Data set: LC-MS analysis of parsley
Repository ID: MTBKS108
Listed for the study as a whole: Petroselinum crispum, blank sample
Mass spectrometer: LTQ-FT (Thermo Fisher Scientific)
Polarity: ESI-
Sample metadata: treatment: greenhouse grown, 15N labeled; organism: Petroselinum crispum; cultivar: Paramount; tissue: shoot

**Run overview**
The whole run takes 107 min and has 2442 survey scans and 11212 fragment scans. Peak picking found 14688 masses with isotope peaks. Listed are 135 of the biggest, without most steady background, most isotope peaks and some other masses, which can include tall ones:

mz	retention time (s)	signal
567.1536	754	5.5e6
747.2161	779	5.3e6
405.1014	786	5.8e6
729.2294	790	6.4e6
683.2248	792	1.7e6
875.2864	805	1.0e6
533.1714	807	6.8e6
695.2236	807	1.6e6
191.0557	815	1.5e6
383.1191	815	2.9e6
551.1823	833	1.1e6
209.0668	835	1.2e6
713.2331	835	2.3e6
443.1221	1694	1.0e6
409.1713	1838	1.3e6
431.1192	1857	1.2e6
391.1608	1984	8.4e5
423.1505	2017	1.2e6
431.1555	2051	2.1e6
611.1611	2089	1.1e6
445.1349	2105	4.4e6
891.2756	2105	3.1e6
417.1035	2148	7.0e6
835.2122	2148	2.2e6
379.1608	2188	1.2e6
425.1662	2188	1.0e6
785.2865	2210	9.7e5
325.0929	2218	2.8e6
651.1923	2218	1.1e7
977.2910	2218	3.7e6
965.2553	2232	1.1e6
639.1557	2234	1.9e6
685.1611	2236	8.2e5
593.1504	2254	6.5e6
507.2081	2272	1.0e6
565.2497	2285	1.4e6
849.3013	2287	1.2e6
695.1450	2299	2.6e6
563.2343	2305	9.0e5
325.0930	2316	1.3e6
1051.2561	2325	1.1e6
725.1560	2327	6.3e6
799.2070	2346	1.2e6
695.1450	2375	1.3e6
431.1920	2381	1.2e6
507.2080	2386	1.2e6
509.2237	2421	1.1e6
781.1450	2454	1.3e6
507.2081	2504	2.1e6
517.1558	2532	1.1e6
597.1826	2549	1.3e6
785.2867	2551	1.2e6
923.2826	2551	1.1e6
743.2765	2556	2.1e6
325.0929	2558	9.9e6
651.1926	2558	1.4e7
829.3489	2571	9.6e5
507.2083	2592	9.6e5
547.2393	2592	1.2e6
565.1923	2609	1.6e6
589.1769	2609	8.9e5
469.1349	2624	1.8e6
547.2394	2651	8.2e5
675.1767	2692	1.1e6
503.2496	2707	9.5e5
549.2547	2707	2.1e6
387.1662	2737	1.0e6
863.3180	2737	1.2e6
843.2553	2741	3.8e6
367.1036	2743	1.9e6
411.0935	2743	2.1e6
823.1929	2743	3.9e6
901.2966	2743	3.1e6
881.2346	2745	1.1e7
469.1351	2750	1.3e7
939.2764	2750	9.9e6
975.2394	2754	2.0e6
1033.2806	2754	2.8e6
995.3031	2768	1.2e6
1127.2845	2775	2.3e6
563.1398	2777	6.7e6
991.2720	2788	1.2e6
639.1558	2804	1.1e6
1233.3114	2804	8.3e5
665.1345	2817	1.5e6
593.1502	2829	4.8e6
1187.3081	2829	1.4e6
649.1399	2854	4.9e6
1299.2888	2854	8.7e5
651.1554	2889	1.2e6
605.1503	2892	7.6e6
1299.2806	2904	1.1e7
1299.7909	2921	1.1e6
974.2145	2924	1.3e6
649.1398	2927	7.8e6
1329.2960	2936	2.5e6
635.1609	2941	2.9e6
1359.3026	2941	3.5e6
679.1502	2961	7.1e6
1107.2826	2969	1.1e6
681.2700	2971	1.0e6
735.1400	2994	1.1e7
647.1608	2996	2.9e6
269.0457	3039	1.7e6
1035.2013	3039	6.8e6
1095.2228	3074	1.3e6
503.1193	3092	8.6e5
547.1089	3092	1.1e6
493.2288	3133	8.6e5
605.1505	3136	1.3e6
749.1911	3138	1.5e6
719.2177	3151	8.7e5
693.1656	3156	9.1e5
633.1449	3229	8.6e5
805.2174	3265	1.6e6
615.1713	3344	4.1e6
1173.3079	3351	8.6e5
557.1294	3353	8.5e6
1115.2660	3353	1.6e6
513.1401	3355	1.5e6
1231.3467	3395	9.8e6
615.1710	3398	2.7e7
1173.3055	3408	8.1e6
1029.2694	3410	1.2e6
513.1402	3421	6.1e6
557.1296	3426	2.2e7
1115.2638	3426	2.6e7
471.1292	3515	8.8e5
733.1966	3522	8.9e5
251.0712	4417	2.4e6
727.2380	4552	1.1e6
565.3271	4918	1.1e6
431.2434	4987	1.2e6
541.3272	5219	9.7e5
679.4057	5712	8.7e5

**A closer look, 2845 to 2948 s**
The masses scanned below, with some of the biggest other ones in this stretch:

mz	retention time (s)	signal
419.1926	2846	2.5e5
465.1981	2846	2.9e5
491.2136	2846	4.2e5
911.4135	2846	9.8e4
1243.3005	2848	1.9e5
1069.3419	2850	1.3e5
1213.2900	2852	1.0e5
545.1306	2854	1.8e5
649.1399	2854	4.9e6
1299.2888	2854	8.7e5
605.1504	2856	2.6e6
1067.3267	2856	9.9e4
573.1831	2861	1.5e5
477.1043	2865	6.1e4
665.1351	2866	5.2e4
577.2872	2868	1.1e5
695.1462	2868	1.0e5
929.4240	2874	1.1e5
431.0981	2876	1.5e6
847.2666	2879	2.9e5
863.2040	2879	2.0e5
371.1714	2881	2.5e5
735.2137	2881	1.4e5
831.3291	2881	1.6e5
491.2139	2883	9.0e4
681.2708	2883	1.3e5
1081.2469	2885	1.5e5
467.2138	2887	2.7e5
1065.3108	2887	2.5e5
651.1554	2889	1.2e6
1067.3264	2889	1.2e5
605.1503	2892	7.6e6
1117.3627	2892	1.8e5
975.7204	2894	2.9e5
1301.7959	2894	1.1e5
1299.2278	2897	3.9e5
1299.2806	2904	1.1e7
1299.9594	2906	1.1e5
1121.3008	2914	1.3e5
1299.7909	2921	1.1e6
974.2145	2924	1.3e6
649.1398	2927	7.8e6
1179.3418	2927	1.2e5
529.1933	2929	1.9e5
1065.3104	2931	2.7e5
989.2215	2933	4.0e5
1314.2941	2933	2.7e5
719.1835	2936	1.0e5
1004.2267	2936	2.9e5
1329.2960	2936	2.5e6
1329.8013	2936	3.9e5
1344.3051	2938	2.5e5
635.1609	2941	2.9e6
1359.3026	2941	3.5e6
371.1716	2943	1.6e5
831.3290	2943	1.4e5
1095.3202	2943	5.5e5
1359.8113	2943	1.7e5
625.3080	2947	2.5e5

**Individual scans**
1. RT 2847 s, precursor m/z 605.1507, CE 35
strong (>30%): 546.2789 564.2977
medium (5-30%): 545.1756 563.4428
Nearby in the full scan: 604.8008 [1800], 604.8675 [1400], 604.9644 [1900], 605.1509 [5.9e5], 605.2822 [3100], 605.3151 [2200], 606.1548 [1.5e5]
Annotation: Ion formula probably C28H29O15-. A better scan would help confirm this. Some main peaks are unassigned, so the spectrum may be mixed.

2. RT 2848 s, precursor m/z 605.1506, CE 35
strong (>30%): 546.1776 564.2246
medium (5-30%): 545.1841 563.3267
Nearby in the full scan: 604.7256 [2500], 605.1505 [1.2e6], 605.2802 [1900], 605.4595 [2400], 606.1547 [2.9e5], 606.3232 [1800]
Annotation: Ion formula probably C28H29O15-. A better scan would help confirm this. Some main peaks are unassigned, so the spectrum may be mixed.

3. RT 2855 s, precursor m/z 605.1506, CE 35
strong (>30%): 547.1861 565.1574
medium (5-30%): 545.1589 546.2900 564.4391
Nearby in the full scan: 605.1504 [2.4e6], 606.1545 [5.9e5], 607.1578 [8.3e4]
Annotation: Ion formula probably C28H29O15-. A better scan would help confirm this. Some main peaks are unassigned, so the spectrum may be mixed.

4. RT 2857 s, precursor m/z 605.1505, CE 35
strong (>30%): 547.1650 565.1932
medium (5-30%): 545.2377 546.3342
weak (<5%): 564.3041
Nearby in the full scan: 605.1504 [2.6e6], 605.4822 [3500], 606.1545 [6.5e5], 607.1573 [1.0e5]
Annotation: Ion formula probably C28H29O15-. A better scan would help confirm this. Some main peaks are unassigned, so the spectrum may be mixed.

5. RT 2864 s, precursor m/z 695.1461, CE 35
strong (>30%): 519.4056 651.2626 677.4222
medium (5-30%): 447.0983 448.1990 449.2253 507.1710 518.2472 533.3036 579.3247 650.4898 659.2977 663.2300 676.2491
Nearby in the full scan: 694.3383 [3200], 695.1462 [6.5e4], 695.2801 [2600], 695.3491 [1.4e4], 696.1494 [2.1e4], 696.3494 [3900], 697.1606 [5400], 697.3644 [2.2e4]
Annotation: Ion formula probably C30H31O19-. Some main peaks are unassigned, so the spectrum may be mixed.

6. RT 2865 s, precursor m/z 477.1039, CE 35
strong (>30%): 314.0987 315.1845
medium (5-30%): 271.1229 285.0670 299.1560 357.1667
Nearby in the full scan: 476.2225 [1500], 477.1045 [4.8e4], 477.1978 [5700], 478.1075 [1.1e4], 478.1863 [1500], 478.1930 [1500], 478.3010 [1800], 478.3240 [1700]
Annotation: Ion formula probably C22H21O12-. A better scan would help confirm this.

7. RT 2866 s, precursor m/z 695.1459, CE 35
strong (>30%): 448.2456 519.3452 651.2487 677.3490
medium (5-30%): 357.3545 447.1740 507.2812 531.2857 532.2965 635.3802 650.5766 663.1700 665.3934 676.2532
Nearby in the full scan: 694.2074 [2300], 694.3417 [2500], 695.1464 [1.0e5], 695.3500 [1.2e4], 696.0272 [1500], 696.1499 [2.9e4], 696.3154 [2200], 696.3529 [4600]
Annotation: Ion formula probably C30H31O19-. A better scan would help confirm this. Some main peaks are unassigned, so the spectrum may be mixed.

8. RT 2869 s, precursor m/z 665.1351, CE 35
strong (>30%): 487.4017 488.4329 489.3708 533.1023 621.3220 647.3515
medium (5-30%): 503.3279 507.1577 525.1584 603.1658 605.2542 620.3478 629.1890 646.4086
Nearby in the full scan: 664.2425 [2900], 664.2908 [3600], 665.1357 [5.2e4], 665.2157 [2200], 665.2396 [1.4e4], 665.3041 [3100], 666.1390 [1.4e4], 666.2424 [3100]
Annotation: Ion formula probably C29H29O18-. Some main peaks are unassigned, so the spectrum may be mixed.

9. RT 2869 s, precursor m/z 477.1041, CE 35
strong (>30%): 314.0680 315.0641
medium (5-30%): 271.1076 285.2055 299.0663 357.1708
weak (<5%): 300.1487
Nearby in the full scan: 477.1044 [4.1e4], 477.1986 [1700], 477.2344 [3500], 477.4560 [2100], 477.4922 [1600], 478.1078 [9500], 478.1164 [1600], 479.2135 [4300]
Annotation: Ion formula probably C22H21O12-. This ion alone may not settle the call. Some main peaks are unassigned, so the spectrum may be mixed.

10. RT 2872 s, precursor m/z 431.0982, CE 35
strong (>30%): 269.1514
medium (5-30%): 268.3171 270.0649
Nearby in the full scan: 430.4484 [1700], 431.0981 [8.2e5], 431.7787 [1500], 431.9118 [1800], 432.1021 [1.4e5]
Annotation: The ion is C21H19O10-. A better scan would help confirm this. Some main peaks are unassigned, so the spectrum may be mixed.

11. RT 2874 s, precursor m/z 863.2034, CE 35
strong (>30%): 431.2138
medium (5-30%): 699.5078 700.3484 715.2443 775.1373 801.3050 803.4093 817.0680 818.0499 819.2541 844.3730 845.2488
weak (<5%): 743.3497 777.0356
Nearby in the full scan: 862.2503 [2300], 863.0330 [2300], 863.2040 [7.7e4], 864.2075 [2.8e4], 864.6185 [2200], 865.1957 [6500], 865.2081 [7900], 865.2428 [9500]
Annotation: Ion formula probably C42H39O20-.

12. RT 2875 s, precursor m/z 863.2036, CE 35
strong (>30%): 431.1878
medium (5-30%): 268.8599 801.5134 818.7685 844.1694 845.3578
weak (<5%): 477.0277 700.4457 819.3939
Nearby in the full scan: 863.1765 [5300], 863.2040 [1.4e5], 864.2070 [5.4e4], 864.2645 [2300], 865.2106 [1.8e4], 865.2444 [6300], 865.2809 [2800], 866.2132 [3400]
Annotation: Ion formula probably C42H39O20-.
Assigned peaks:
- m/z 431.1878 C27H27O5-

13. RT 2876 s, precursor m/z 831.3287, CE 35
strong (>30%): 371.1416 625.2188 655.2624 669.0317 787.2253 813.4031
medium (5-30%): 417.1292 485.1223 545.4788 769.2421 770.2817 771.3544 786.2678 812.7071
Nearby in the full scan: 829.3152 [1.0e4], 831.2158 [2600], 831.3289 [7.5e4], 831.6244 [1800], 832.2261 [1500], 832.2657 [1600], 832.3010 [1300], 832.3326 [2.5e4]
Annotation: Ion formula probably C38H55O20-. A better scan would help confirm this. Some main peaks are unassigned, so the spectrum may be mixed.

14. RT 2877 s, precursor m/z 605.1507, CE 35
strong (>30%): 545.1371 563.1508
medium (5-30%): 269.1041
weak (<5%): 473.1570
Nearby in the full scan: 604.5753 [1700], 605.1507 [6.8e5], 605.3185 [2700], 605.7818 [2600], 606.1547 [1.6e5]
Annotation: Ion formula probably C28H29O15-. A better scan would help confirm this. Some main peaks are unassigned, so the spectrum may be mixed.

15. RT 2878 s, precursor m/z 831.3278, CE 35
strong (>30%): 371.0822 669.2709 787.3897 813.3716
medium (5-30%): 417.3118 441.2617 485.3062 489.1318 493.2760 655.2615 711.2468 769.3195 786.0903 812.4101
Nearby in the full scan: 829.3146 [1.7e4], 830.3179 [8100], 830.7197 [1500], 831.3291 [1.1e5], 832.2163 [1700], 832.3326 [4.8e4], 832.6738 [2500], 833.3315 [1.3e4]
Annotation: Ion formula probably C38H55O20-. A better scan would help confirm this.

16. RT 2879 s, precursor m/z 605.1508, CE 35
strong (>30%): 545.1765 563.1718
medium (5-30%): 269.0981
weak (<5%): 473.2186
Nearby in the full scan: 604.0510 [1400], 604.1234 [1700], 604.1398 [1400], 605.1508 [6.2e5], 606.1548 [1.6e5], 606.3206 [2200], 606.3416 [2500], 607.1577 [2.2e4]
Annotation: Ion formula probably C28H29O15-. A better scan would help confirm this. Some main peaks are unassigned, so the spectrum may be mixed.

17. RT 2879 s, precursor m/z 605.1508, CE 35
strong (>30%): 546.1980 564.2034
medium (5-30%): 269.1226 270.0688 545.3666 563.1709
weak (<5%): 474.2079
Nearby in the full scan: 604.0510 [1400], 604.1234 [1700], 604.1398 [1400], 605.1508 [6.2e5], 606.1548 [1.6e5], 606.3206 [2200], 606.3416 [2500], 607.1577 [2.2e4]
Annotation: Ion formula probably C28H29O15-. A better scan would help confirm this. Some main peaks are unassigned, so the spectrum may be mixed.

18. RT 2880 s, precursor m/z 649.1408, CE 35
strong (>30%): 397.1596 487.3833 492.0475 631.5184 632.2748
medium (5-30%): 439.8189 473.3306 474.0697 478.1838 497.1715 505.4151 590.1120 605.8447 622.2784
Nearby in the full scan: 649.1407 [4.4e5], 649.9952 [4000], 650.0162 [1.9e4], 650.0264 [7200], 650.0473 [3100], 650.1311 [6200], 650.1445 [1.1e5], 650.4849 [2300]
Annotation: Ion formula probably C29H29O17-. This ion alone may not settle the call. Some main peaks are unassigned, so the spectrum may be mixed.

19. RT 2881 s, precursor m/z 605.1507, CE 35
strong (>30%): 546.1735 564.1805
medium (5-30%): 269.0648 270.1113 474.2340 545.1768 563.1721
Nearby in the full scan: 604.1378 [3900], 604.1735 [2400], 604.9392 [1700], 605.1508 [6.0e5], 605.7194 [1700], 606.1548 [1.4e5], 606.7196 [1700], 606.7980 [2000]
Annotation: Ion formula probably C28H29O15-. A better scan would help confirm this. Some main peaks are unassigned, so the spectrum may be mixed.

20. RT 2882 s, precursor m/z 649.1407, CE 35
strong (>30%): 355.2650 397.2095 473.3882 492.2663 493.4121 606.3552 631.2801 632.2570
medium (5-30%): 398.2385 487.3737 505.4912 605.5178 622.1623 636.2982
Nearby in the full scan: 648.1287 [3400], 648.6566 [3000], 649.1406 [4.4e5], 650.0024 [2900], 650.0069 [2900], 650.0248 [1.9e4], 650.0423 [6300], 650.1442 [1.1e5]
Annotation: Ion formula probably C29H29O17-. This ion alone may not settle the call. Some main peaks are unassigned, so the spectrum may be mixed.

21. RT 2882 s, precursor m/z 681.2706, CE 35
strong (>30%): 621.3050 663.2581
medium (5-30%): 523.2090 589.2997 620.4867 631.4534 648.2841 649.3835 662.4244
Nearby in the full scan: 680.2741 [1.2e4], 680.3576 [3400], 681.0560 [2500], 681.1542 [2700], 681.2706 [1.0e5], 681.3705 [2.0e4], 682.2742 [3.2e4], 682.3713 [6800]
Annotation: Not annotated.

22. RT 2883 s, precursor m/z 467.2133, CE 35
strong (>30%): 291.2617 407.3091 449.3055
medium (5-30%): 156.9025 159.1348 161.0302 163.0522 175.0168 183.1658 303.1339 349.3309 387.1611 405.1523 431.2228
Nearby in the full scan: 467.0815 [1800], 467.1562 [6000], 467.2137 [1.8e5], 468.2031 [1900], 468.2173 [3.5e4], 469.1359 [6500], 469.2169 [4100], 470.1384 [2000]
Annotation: Ion formula probably C20H35O12-. A better scan would help confirm this. Some main peaks are unassigned, so the spectrum may be mixed.

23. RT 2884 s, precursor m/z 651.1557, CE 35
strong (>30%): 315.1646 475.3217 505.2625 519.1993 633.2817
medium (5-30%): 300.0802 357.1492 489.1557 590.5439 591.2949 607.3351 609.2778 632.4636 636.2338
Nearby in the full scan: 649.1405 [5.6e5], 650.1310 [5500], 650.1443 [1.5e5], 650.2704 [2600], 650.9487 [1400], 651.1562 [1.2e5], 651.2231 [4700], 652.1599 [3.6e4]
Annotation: Ion formula probably C29H31O17-. This ion alone may not settle the call. Some main peaks are unassigned, so the spectrum may be mixed.

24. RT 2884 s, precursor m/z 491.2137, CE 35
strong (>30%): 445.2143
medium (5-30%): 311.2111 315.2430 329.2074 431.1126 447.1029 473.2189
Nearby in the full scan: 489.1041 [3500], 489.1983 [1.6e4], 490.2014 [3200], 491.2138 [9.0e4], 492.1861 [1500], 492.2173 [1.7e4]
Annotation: Ion formula probably C22H35O12-.

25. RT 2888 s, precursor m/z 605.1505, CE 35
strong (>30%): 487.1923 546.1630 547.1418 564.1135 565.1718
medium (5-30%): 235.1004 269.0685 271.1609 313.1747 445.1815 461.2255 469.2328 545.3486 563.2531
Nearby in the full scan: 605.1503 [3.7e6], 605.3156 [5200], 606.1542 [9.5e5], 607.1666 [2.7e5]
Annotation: Ion formula probably C28H29O15-. A better scan would help confirm this. Some main peaks are unassigned, so the spectrum may be mixed.

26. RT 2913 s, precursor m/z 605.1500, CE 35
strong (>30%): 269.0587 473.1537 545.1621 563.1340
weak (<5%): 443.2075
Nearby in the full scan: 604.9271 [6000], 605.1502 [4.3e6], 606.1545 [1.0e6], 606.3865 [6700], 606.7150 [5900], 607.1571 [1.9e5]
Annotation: The ion is C28H29O15-. A better scan would help confirm this.

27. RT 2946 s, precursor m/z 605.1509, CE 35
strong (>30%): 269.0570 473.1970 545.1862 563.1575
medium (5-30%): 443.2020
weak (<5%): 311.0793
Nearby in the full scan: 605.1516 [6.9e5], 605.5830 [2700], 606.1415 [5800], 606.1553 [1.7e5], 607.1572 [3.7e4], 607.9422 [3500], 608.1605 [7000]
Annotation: The ion is C28H29O15-. A better scan would help confirm this. Some main peaks are unassigned, so the spectrum may be mixed.

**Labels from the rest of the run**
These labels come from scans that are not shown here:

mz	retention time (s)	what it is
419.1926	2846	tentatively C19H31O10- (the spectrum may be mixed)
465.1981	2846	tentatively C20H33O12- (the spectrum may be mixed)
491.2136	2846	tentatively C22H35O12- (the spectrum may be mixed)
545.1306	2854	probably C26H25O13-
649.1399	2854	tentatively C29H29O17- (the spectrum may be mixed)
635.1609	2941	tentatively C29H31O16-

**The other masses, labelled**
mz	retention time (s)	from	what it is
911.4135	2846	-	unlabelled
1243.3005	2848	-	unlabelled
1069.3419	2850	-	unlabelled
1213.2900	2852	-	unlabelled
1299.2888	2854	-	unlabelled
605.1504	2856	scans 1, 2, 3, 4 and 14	tentatively C28H29O15- (the spectrum may be mixed)
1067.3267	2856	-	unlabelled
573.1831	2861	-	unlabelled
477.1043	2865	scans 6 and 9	tentatively C22H21O12-
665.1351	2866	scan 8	tentatively C29H29O18- (the spectrum may be mixed)
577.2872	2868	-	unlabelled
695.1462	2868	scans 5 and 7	tentatively C30H31O19- (the spectrum may be mixed)
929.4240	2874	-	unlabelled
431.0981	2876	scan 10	probably C21H19O10- (the spectrum may be mixed)
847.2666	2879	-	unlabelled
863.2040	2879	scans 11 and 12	tentatively C42H39O20-
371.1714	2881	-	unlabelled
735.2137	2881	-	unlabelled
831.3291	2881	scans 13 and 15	tentatively C38H55O20- (the spectrum may be mixed)
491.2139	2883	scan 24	tentatively C22H35O12-
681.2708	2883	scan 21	unlabelled
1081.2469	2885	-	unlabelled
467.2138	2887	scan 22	tentatively C20H35O12- (the spectrum may be mixed)
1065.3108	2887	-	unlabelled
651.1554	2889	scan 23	tentatively C29H31O17- (the spectrum may be mixed)
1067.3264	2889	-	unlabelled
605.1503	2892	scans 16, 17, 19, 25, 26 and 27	tentatively C28H29O15- (the spectrum may be mixed)
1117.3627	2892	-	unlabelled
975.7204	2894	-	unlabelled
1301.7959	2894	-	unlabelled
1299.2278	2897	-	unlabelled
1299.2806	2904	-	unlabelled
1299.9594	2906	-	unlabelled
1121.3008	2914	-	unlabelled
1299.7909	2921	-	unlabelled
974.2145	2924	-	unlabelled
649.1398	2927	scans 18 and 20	tentatively C29H29O17- (the spectrum may be mixed)
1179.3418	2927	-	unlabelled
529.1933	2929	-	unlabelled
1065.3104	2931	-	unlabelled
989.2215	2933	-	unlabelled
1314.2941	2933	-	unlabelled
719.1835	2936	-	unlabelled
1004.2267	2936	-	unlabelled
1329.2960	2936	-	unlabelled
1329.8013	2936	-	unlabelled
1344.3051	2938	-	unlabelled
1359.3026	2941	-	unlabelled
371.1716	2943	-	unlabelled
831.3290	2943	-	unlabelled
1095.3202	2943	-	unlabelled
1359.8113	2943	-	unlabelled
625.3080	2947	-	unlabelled